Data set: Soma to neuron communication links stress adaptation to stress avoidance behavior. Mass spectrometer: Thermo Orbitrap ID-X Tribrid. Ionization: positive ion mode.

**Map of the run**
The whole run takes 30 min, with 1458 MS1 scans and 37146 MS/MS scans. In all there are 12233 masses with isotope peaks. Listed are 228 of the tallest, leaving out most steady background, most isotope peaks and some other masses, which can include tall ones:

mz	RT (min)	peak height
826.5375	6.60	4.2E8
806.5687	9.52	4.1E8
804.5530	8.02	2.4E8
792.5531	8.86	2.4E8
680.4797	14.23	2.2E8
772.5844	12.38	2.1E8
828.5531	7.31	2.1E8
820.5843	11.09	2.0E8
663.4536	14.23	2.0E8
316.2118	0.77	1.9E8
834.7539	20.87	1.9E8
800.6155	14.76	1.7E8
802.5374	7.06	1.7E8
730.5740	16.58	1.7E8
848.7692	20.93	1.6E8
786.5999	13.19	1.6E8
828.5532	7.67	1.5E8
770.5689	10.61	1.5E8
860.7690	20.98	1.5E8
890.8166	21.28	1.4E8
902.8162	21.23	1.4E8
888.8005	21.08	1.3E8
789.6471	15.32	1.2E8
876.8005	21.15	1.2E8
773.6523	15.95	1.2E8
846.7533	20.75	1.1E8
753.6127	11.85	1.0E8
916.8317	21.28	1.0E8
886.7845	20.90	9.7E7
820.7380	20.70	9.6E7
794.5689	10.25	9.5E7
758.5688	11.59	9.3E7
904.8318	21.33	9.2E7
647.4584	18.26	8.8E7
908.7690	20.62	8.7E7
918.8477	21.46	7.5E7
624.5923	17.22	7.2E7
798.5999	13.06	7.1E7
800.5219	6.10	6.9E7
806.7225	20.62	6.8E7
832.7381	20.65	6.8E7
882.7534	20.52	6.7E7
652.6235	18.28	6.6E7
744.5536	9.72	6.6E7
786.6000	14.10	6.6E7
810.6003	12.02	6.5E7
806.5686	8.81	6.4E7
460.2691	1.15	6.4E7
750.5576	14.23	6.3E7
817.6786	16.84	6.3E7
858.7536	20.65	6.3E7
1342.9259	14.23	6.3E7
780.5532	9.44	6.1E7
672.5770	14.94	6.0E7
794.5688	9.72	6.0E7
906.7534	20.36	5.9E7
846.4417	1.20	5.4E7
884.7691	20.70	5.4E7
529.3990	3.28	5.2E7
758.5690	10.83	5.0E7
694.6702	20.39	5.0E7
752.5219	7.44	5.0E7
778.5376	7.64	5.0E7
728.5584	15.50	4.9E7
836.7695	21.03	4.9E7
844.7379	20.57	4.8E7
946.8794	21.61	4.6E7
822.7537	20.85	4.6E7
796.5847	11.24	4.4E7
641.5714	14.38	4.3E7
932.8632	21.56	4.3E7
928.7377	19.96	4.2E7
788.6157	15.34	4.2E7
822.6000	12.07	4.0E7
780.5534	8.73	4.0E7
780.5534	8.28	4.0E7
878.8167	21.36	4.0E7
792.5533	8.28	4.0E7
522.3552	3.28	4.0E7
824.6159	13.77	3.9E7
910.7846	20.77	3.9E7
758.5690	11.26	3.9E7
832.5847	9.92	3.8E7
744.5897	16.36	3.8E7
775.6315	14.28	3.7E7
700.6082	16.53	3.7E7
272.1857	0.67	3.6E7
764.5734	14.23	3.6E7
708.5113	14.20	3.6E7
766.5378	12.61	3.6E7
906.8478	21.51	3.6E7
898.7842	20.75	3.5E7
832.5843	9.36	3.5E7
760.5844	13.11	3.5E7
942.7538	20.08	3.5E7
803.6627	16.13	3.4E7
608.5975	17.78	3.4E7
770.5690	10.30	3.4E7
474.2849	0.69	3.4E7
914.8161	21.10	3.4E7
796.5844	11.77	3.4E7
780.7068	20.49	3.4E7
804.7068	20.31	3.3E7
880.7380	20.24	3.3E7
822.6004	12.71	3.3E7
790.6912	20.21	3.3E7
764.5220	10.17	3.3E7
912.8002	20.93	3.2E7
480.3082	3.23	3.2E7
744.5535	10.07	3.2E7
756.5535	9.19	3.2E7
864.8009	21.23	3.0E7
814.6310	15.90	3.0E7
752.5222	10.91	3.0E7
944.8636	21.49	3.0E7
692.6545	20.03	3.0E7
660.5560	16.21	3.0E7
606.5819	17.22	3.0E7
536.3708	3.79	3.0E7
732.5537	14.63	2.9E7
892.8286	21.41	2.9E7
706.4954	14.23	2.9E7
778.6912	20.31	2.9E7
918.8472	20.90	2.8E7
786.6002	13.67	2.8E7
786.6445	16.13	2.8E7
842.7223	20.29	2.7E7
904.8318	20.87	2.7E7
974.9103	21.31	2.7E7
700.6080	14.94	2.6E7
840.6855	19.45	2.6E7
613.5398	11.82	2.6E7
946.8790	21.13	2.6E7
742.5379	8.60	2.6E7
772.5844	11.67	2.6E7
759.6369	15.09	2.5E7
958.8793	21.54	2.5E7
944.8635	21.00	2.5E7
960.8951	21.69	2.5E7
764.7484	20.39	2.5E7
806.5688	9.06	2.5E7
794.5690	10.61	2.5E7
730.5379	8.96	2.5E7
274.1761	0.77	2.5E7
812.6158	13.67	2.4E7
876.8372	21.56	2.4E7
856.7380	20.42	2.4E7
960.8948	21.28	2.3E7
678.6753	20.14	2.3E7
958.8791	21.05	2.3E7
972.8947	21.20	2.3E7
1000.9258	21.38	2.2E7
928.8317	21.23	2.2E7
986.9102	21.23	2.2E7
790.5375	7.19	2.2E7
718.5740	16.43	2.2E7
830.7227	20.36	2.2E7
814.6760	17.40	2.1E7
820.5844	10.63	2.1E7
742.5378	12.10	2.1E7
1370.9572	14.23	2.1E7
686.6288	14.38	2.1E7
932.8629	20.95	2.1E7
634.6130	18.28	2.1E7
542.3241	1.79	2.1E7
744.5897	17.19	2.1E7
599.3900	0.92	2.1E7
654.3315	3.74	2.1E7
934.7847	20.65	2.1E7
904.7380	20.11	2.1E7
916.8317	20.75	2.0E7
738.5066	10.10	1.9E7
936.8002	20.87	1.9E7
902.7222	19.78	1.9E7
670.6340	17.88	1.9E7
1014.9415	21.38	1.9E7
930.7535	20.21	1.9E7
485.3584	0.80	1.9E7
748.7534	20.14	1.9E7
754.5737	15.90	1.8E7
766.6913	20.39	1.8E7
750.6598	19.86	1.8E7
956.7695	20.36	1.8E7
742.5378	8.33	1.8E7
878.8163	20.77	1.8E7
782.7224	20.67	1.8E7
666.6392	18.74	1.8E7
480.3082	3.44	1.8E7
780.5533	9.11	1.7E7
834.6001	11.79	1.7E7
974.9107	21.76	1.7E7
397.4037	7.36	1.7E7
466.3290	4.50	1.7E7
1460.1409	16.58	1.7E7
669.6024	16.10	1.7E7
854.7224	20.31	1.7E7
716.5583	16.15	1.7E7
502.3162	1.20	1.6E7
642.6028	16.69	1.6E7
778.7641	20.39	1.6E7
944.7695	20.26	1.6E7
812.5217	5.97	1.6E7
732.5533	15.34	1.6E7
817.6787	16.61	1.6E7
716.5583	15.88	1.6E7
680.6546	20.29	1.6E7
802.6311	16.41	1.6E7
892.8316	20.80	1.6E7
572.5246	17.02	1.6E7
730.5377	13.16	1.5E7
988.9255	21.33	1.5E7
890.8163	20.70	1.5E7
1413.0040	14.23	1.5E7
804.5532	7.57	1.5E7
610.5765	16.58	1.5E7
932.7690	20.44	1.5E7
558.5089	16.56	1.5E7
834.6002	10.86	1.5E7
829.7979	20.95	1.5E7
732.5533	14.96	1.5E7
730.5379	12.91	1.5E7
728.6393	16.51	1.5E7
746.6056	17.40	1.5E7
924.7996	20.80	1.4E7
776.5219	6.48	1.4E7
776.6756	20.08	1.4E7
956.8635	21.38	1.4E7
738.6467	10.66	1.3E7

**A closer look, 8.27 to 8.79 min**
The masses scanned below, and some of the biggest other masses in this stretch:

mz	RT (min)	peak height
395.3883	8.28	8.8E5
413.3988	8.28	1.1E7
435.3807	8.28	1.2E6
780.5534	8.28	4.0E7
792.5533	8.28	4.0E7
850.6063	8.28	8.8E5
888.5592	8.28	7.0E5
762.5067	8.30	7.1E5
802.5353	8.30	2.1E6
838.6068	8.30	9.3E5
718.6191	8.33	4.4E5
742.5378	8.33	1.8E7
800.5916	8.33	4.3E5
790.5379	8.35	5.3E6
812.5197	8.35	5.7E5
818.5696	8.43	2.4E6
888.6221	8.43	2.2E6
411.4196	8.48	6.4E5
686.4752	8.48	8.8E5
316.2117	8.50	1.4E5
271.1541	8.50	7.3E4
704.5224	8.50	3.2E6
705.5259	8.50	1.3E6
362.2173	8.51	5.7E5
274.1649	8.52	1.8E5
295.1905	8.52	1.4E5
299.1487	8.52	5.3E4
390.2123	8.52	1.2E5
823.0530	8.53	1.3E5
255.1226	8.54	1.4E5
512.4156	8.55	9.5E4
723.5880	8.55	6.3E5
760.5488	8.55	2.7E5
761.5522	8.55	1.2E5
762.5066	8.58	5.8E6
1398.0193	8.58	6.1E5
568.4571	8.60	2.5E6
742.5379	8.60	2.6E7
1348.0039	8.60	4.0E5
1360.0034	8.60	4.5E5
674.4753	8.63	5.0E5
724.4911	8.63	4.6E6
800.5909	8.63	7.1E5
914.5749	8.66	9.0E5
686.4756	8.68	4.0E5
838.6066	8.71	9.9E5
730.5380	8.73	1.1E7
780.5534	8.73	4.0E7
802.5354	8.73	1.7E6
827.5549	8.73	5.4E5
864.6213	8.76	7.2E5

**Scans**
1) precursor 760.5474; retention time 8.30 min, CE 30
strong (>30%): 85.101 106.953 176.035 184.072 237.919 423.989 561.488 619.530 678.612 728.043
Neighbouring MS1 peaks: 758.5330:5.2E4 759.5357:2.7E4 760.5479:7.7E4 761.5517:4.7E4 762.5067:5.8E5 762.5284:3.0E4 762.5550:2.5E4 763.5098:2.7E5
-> Best ion formula, uncertain: C41H79NO9P+. This scan alone may not settle the call. Estimated probability 0.83.
Peaks:
  85.101 C6H13+
  106.953 CO4P+
  184.072 C5H15NO4P+
  619.530 C39H71O5+

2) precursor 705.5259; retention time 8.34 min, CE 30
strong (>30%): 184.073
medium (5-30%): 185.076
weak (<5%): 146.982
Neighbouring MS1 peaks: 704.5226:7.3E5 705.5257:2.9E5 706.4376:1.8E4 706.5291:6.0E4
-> Lipid PC 30:1 (C38H74NO8P, [M+H]+); chains and positions are not fixed. The selected precursor is its M+1 isotope peak. Estimated probability 0.93.

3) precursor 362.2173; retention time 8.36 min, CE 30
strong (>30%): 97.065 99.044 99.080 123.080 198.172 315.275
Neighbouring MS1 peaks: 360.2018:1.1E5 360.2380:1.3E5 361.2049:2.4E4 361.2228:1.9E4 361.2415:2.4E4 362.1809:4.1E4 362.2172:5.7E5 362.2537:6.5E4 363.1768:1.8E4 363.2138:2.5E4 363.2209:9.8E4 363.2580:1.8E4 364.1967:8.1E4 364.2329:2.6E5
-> Ion formula C17H32NO7+; adduct and structure open. This scan alone may not settle the call. Estimated probability 0.92.
Peaks:
  97.065 C6H9O+
  99.044 C5H7O2+
  99.080 C6H11O+
  123.080 C8H11O+
Chance of each structure for C17H28O7 [M+NH4]+:
  [6-oxo-6-(2-prop-2-enoyloxyethoxy)hexyl] 6-hydroxyhexanoate, C=CC(=O)OCCOC(=O)CCCCCOC(=O)CCCCCO 0.23
  not listed 0.77

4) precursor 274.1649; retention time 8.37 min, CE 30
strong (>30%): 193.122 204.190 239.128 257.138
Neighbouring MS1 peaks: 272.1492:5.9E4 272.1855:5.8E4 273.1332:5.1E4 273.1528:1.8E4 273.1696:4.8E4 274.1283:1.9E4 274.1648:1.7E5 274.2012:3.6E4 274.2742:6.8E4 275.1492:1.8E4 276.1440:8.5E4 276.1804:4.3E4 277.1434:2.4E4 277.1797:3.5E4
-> Ion formula C13H24NO5+; adduct and structure open. Estimated probability 0.98.
Peaks:
  193.122 C12H17O2+
  239.128 C13H19O4+
  257.138 C13H21O5+

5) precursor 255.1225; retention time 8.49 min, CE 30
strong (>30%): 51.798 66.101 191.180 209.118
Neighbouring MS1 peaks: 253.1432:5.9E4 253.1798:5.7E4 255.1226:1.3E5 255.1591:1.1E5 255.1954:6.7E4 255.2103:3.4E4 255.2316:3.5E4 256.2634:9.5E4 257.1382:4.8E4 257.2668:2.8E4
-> Best ion formula, uncertain: C13H19O5+. Another ion of the same compound would help confirm this. Much of the strong signal is not assigned to this ion. The spectrum may be mixed.

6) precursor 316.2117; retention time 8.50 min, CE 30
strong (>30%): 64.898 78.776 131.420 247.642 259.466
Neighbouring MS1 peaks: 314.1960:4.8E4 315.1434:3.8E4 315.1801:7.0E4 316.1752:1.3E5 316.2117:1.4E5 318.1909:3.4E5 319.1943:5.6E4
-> Ion formula C16H30NO5+; adduct and structure open. This scan alone may not settle the call. Much of the strong signal is not assigned to this ion.

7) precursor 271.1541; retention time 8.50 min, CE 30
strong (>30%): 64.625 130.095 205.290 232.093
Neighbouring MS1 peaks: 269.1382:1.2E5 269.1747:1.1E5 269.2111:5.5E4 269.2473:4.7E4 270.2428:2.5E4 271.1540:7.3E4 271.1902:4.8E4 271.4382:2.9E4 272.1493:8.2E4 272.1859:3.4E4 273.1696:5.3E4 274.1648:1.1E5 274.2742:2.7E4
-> Best ion formula, uncertain: C14H23O5+. Another ion of the same compound would help confirm this. Much of the strong signal is not assigned to this ion. The spectrum may be mixed.

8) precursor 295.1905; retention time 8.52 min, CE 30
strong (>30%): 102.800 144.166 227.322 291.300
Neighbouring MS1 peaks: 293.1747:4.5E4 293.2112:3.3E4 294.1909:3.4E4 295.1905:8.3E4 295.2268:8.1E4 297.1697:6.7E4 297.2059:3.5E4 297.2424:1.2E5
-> Best ion formula, uncertain: C17H27O4+. This scan alone may not settle the call. Much of the strong signal is not assigned to this ion.

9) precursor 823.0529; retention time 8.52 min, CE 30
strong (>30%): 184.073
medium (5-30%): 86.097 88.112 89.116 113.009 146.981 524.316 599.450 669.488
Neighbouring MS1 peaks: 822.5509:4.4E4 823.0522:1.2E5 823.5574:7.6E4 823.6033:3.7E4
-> Low-mass fragments fit 88.112 C5H14N+, 86.097 C5H12N+. The spectrum may be mixed.

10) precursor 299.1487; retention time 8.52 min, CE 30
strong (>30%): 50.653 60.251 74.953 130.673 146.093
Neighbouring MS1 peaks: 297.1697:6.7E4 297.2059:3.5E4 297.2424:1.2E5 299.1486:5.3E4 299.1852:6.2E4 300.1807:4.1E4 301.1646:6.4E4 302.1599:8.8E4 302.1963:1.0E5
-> Best ion formula, uncertain: C15H23O6+. Another ion of the same compound would help confirm this. Much of the strong signal is not assigned to this ion. The spectrum may be mixed.

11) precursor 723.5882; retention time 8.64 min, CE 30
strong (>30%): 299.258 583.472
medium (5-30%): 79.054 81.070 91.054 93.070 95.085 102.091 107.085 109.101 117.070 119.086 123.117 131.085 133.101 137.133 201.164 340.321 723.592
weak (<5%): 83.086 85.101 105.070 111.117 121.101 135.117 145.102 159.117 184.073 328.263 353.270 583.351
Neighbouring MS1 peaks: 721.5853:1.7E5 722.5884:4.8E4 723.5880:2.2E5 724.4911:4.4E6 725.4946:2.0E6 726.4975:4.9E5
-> Best ion formula, uncertain: C42H79N2O7+. This scan alone may not settle the call.

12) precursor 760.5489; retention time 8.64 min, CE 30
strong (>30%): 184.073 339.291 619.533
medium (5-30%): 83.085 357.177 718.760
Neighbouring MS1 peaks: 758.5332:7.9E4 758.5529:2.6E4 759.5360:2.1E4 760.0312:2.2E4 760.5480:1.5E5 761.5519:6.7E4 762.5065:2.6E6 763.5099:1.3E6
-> Best ion formula, uncertain: C41H79NO9P+. Estimated probability 0.52.
Peaks:
  83.085 C6H11+
  184.073 C5H15NO4P+
  339.291 C24H37N+•

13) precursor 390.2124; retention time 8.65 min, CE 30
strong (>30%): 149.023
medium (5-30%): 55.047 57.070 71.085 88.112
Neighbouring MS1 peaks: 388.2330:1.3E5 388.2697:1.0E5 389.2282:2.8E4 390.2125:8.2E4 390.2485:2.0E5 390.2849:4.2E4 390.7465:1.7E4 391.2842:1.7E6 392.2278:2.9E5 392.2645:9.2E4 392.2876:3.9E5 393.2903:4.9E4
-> Low-mass fragments fit 88.112 C5H14N+, 71.085 C5H11+, 57.070 C4H9+. The spectrum may be mixed.

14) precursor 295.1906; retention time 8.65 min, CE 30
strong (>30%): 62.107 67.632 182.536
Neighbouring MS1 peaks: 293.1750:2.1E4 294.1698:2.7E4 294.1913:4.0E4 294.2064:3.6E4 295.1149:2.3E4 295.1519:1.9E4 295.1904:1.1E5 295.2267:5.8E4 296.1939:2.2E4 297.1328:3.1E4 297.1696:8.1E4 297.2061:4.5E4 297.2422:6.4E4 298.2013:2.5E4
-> Best ion formula, uncertain: C17H27O4+. This scan alone may not settle the call. Much of the strong signal is not assigned to this ion.

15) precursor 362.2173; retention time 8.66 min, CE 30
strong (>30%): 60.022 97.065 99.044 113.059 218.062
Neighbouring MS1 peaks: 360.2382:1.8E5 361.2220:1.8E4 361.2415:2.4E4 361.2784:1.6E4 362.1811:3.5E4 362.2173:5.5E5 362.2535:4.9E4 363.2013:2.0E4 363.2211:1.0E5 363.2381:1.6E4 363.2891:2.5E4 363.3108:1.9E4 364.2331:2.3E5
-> Best ion formula, uncertain: C17H32NO7+. This scan alone may not settle the call. Estimated probability 0.79.
Peaks:
  97.065 C6H9O+
  99.044 C5H7O2+
  113.059 C6H9O2+

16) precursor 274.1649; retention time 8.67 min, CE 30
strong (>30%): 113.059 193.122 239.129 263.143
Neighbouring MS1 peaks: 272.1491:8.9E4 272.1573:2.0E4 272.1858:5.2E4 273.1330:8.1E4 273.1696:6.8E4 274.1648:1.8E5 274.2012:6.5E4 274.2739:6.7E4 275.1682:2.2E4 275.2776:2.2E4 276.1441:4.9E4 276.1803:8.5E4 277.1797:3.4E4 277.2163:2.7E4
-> Best ion formula, uncertain: C13H24NO5+. This scan alone may not settle the call. Estimated probability 0.88.
Peaks:
  113.059 C6H9O2+
  193.122 C12H17O2+

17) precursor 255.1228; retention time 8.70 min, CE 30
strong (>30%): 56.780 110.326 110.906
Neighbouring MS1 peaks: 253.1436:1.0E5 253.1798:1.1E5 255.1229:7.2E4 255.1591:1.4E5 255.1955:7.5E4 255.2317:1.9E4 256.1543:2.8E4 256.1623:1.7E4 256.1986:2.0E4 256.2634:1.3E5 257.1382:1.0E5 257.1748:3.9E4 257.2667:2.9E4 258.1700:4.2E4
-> Best ion formula, uncertain: C13H19O5+. Another ion of the same compound would help confirm this. Much of the strong signal is not assigned to this ion. The spectrum may be mixed.

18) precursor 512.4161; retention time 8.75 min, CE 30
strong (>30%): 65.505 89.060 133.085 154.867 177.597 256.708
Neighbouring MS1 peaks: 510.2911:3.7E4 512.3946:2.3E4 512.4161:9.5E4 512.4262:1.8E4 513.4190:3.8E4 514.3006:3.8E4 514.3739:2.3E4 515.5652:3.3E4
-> Ion formula C26H58NO8+; adduct and structure open. This scan alone may not settle the call. Much of the strong signal is not assigned to this ion.

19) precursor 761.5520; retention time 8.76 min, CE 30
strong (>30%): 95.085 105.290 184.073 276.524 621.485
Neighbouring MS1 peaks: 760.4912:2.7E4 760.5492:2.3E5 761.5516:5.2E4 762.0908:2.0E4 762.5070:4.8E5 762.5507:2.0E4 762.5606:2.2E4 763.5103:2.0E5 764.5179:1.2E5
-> Best ion formula, uncertain: C41H79NO9P+.

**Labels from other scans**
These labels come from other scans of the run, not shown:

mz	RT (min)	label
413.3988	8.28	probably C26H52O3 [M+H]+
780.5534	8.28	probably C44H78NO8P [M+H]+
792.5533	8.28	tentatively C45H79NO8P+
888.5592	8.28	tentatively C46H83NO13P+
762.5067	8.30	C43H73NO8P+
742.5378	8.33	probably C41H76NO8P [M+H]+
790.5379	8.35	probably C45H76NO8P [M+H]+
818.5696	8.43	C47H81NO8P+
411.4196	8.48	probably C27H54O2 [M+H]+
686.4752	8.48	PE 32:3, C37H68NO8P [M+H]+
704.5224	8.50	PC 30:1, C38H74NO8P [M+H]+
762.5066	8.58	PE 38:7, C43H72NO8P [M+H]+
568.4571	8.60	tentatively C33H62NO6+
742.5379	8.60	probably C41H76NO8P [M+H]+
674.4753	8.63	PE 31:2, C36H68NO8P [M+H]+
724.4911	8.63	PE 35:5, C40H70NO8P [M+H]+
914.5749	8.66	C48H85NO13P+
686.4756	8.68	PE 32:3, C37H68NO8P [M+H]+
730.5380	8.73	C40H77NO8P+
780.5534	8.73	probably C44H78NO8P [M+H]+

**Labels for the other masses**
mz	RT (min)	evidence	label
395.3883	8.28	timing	probably [M+H-H2O]+ of the molecule that gives 413.3988 (C26H52O3)
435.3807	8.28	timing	probably [M+Na]+ of the molecule that gives 413.3988 (C26H52O3)
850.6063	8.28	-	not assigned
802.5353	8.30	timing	probably [M+Na]+ of the molecule that gives 780.5534 (C44H78NO8P)
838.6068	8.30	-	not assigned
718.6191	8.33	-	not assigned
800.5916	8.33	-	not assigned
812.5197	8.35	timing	probably [M+Na]+ of the molecule that gives 790.5379 (C45H76NO8P)
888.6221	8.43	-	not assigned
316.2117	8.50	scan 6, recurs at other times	probably C16H30NO5+ (the spectrum may be mixed) (perhaps background, or a peak's tail)
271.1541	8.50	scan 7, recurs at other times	tentatively C14H23O5+ (the spectrum may be mixed) (perhaps background, or a peak's tail)
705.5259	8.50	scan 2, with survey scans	probably an isotope peak of 704.5224
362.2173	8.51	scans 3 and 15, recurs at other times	probably C17H32NO7+ (perhaps background, or a peak's tail)
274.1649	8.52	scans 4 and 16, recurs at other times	C13H24NO5+ (perhaps background, or a peak's tail)
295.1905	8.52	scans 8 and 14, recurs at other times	tentatively C17H27O4+ (the spectrum may be mixed) (perhaps background, or a peak's tail)
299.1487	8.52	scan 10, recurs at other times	tentatively C15H23O6+ (the spectrum may be mixed) (perhaps background, or a peak's tail)
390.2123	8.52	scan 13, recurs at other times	not assigned (perhaps background, or a peak's tail)
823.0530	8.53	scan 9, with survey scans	probably an isotope peak of 822.5526
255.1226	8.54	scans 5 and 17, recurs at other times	tentatively C13H19O5+ (the spectrum may be mixed) (perhaps background, or a peak's tail)
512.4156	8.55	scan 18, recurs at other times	probably C26H58NO8+ (the spectrum may be mixed) (perhaps background, or a peak's tail)
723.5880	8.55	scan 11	tentatively C42H79N2O7+
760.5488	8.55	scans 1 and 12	tentatively C41H79NO9P+
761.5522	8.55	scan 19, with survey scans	probably an isotope peak of 760.5488
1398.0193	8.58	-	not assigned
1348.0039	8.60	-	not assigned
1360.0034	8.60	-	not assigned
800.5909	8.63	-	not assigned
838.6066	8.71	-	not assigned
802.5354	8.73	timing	probably [M+Na]+ of the molecule that gives 780.5534 (C44H78NO8P)
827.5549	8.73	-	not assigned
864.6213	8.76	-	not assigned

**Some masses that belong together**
- At 8.28 min, 2 masses probably come from one molecule, C44H78NO8P: 780.5534 [M+H]+ and 802.5353 [M+Na]+.
- At 8.28 min, 3 masses probably come from one molecule, C26H52O3: 413.3988 [M+H]+, 435.3807 [M+Na]+ and 395.3883 [M+H-H2O]+.
- At 8.35 min, 2 masses probably come from one molecule, C45H76NO8P: 790.5379 [M+H]+ and 812.5197 [M+Na]+.
- At 8.73 min, 2 masses probably come from one molecule, C44H78NO8P: 780.5534 [M+H]+ and 802.5354 [M+Na]+.